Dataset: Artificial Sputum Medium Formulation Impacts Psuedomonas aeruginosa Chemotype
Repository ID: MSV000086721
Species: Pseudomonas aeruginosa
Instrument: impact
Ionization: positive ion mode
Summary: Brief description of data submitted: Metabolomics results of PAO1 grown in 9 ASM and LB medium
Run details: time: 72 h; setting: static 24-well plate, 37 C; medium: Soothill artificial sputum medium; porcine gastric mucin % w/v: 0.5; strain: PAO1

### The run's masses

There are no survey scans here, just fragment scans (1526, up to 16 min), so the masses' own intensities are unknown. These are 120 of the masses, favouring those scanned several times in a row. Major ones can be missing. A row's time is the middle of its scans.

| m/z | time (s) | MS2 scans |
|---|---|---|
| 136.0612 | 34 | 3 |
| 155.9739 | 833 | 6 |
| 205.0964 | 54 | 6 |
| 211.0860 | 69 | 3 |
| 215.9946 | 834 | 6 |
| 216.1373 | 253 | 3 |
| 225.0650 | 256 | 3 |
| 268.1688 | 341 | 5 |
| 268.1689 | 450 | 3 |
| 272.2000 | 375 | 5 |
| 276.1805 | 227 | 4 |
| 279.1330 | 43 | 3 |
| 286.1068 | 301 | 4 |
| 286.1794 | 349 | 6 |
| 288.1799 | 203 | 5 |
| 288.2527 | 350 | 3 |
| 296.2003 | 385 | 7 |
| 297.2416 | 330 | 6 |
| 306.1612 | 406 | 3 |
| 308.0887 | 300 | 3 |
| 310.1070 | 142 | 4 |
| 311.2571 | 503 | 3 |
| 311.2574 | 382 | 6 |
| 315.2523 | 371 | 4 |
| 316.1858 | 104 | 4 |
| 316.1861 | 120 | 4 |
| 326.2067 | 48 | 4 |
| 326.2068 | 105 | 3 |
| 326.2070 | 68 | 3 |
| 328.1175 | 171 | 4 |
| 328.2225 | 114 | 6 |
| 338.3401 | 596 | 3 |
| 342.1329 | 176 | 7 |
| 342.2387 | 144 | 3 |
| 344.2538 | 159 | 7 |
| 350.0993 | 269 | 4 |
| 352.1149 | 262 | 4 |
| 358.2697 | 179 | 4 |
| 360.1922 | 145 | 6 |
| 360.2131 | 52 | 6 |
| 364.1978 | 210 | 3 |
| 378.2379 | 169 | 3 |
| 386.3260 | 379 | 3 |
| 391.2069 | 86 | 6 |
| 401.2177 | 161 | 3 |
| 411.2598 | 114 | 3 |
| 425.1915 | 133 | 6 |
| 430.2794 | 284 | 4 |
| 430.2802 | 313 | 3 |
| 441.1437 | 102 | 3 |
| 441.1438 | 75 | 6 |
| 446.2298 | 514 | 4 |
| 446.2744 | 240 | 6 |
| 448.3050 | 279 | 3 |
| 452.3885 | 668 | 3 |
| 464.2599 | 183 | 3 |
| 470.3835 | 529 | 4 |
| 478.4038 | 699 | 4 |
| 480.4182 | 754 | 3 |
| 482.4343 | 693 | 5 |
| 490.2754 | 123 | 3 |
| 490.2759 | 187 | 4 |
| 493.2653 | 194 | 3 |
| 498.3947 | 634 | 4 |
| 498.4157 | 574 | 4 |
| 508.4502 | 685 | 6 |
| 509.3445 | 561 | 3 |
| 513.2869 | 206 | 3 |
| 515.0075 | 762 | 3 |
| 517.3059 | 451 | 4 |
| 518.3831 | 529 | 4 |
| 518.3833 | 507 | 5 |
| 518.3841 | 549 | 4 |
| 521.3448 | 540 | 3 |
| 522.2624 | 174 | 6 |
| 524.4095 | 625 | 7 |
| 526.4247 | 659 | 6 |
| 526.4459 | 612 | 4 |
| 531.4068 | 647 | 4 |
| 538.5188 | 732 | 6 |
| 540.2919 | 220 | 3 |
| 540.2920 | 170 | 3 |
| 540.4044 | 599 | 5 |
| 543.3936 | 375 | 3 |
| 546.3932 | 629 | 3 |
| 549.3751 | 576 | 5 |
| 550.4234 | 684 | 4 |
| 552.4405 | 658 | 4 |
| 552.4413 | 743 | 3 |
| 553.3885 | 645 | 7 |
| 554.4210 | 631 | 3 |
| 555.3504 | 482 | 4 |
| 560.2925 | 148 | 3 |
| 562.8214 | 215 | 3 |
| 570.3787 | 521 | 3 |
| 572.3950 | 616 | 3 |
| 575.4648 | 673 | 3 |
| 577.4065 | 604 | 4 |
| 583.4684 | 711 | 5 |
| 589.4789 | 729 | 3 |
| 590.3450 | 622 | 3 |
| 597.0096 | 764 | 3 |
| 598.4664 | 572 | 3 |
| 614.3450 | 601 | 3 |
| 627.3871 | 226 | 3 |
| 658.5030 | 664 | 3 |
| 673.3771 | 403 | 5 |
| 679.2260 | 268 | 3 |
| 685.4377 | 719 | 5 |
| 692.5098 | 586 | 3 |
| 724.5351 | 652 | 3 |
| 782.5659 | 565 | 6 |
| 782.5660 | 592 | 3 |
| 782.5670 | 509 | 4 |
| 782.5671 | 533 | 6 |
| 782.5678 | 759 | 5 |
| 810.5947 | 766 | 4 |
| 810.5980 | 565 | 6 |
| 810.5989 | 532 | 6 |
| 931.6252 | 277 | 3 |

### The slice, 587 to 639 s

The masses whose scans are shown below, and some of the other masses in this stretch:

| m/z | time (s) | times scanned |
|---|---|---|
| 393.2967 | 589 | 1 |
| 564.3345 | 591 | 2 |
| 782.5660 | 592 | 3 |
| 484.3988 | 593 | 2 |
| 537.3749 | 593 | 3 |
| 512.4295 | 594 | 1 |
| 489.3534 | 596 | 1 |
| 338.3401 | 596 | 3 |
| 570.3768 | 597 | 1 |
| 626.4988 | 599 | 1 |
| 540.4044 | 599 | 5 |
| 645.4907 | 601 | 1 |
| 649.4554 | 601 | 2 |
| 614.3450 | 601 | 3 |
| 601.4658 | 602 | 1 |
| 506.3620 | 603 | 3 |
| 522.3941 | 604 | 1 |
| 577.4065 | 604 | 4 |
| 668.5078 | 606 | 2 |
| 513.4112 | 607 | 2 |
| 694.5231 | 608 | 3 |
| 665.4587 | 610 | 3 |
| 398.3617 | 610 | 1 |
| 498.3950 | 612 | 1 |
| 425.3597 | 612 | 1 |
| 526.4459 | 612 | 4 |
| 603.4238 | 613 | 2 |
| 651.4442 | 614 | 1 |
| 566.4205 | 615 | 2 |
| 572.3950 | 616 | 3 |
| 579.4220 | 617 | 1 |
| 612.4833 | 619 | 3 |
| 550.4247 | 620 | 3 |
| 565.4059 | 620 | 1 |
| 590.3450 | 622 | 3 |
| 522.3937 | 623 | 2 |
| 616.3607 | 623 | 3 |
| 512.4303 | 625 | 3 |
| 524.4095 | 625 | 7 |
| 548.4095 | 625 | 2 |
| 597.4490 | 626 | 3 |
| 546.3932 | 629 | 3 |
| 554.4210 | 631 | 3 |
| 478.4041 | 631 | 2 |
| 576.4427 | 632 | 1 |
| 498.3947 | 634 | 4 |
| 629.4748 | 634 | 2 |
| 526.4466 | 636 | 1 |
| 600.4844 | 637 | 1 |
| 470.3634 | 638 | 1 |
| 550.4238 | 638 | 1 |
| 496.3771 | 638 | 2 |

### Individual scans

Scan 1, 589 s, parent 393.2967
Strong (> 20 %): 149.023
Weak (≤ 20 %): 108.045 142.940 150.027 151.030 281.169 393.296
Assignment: Ion formula C22H42NaO4+; adduct and structure open. This scan alone may not settle the call.

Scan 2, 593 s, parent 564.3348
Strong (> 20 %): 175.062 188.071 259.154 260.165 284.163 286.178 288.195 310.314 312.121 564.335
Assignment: No confident formula. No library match.

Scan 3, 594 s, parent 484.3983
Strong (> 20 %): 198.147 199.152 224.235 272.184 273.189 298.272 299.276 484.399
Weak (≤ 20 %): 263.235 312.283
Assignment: Tentative composition C28H54NO5+.

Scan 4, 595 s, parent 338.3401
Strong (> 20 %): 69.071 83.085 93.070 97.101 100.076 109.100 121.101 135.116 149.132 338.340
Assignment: Likely formula C22H43NO ([M+H]+, ion C22H44NO+). Likely class: Fatty Acyls.

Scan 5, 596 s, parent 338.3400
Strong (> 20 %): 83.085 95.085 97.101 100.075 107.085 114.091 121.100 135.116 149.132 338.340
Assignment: Likely formula C22H43NO ([M+H]+, ion C22H44NO+). Likely class: Fatty Acyls.

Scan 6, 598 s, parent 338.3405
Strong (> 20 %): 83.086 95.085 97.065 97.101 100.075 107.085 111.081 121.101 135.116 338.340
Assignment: Likely formula C22H43NO ([M+H]+, ion C22H44NO+).

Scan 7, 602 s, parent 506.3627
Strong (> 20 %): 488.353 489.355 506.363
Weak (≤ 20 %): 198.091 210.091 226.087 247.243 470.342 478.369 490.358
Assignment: Neutral losses: H2O to 488.353, CO to 478.369, 2 H2O to 470.342. No confident formula. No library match.

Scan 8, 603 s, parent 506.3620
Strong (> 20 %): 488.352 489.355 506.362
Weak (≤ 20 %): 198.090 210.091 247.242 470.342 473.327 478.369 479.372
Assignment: Neutral losses: H2O to 488.352, CO to 478.369, 2 H2O to 470.342. No confident formula. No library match.

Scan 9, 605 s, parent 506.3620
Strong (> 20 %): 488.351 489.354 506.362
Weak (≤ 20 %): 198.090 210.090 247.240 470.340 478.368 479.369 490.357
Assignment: Neutral losses: CO to 478.368, 2 H2O to 470.340. No confident formula. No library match.

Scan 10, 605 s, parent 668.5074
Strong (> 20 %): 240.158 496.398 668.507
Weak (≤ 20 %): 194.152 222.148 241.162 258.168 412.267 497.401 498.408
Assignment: No confident formula. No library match.

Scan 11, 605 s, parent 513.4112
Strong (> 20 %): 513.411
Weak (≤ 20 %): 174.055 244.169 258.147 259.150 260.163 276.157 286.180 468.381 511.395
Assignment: No confident formula. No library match.

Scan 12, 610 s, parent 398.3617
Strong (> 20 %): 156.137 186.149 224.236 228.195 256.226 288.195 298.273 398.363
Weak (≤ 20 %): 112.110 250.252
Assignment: Tentative composition C24H48NO3+.

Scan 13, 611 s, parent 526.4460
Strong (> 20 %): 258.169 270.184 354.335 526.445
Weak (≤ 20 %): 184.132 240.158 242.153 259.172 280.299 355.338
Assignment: Candidate ion formulas, none certain: C31H60NO5+ 0.62. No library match.

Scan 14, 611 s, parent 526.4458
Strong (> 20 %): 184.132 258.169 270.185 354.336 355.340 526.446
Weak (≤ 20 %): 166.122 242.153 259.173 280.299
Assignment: Candidate ion formulas, none certain: C31H60NO5+ 0.77. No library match.

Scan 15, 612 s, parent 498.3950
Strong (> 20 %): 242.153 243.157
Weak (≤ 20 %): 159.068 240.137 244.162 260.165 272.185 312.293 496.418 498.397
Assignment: Tentative composition C32H52NO3+.

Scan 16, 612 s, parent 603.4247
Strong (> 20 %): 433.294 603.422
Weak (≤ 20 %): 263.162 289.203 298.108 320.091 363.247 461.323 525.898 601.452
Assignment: Tentative composition C36H59O7+. This scan alone may not settle the call.

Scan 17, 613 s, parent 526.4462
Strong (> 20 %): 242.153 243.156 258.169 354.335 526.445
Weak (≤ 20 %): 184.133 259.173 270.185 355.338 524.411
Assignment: Candidate ion formulas, none certain: C31H60NO5+ 0.45. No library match.

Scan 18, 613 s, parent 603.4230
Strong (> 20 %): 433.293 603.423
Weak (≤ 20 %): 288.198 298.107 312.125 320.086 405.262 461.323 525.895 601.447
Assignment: Tentative composition C36H59O7+. This scan alone may not settle the call.

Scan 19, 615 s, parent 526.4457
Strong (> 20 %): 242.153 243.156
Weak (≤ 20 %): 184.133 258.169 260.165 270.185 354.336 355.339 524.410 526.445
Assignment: Candidate ion formulas, none certain: C31H60NO5+ 0.53. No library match.

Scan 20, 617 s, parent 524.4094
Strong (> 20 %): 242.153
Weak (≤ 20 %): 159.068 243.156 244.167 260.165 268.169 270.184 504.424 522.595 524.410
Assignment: Likely formula C34H53NO3 ([M+H]+, ion C34H54NO3+). This scan alone may not settle the call.

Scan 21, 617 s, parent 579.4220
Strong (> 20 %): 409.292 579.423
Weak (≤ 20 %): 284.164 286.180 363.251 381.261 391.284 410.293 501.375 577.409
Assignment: Neutral losses: C6H6 to 501.375. No confident formula. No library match.

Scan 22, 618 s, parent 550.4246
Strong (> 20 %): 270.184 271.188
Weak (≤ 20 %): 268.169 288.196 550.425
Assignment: Tentative composition C36H56NO3+.
Ranked candidates for C36H55NO3 [M+H]+:
CCCCCC=CCC=CCCCCCCCC(=O)OCCCCCCCCCc1cc(=O)c2ccccc2[nH]1 (in silico): 0.11
not listed: 0.89

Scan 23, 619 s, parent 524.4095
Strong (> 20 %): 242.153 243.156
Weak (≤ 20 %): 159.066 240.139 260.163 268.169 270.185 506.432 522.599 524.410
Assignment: Likely formula C34H53NO3 ([M+H]+, ion C34H54NO3+). This scan alone may not settle the call.

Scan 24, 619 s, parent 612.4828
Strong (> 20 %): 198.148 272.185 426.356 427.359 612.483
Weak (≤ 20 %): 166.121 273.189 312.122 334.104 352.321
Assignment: Candidate ion formulas, none certain: C35H66NO7+ 0.42. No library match.

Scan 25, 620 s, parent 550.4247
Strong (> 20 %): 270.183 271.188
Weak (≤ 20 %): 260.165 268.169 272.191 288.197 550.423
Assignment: Tentative composition C36H56NO3+.
Ranked candidates for C36H55NO3 [M+H]+:
CCCCCC=CCC=CCCCCCCCC(=O)OCCCCCCCCCc1cc(=O)c2ccccc2[nH]1 (in silico): 0.11
not listed: 0.89

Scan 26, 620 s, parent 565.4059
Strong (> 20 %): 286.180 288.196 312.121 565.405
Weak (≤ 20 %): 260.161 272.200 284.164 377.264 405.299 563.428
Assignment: No confident formula. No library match.

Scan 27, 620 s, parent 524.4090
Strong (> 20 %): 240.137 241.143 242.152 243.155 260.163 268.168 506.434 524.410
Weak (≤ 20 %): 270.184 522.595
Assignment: Likely formula C34H53NO3 ([M+H]+, ion C34H54NO3+). This scan alone may not settle the call.

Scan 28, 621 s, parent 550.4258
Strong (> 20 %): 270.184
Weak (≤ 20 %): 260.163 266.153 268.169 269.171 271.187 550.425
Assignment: Tentative composition C36H56NO3+.
Ranked candidates for C36H55NO3 [M+H]+:
CCCCCC=CCC=CCCCCCCCC(=O)OCCCCCCCCCc1cc(=O)c2ccccc2[nH]1 (in silico): 0.11
not listed: 0.89

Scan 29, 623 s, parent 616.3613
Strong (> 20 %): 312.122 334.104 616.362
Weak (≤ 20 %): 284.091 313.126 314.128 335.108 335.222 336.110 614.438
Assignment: Candidate ion formulas, none certain: C31H55NO9P+ 0.09. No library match.

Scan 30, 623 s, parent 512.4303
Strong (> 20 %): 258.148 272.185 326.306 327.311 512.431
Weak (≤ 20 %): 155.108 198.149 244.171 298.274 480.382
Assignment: Candidate ion formulas, none certain: C30H58NO5+ 0.66. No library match.

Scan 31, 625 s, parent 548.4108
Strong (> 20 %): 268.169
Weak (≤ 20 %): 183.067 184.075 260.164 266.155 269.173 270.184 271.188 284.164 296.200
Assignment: Tentative composition C36H54NO3+.

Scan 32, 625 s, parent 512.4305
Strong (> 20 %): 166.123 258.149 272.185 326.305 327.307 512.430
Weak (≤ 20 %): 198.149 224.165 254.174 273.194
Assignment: By mass alone: 166.123 C10H16NO+. Candidate ion formulas, none certain: C30H58NO5+ 0.50. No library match.

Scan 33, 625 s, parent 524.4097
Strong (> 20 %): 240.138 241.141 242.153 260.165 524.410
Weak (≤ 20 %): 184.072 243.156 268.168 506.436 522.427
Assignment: Tentative composition C34H54NO3+. This scan alone may not settle the call.

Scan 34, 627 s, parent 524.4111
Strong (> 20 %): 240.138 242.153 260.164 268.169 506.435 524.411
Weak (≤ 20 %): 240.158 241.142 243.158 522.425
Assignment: Tentative composition C34H54NO3+. This scan alone may not settle the call.

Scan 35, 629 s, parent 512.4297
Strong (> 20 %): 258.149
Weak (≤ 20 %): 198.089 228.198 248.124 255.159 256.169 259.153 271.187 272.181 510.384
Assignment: Candidate ion formulas, none certain: C30H58NO5+ 0.64. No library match.

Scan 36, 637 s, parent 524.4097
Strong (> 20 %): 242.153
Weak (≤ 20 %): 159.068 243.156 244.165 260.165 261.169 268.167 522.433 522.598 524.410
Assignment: Ion formula C34H54NO3+; adduct and structure open. This scan alone may not settle the call.

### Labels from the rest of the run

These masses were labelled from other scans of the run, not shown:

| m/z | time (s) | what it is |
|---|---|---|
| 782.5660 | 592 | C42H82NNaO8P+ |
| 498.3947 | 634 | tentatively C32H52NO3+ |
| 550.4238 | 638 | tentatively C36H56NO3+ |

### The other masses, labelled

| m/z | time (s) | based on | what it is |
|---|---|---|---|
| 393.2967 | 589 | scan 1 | probably C22H42NaO4+ |
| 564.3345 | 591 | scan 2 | no label |
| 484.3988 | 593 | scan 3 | tentatively C28H54NO5+ |
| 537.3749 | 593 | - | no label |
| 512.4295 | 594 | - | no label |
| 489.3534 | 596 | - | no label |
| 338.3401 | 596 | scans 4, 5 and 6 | probably C22H43NO [M+H]+ |
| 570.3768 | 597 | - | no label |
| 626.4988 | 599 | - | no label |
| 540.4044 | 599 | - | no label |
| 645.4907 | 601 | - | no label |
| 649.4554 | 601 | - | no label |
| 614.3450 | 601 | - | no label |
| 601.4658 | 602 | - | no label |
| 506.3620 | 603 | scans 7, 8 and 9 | no label |
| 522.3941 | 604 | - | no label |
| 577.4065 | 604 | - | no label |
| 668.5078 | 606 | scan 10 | no label |
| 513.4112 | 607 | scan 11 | no label |
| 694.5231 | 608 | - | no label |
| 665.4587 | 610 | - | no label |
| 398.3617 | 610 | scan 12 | tentatively C24H48NO3+ |
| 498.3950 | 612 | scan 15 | tentatively C32H52NO3+ |
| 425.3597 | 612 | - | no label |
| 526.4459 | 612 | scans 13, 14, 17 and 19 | no label |
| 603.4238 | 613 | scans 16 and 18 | tentatively C36H59O7+ |
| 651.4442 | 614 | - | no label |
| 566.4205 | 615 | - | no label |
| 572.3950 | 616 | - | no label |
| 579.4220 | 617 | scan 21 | no label |
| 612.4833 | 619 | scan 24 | no label |
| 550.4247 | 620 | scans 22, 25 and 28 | tentatively C36H56NO3+ |
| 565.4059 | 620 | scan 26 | no label |
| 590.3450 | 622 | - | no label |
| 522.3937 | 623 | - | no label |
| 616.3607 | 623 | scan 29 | no label |
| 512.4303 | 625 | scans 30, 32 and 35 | no label |
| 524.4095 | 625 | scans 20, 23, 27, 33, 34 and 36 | probably C34H53NO3 [M+H]+ |
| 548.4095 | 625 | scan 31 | tentatively C36H54NO3+ |
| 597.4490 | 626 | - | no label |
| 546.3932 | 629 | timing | probably [M+Na]+ of the molecule that gives 524.4095 (C34H53NO3) |
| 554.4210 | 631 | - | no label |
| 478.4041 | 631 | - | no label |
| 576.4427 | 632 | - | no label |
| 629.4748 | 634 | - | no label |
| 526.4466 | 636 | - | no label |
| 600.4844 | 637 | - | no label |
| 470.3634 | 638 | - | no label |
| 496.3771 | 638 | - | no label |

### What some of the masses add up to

- At 625 s, 2 masses probably come from one molecule, C34H53NO3: 524.4095 [M+H]+ and 546.3932 [M+Na]+.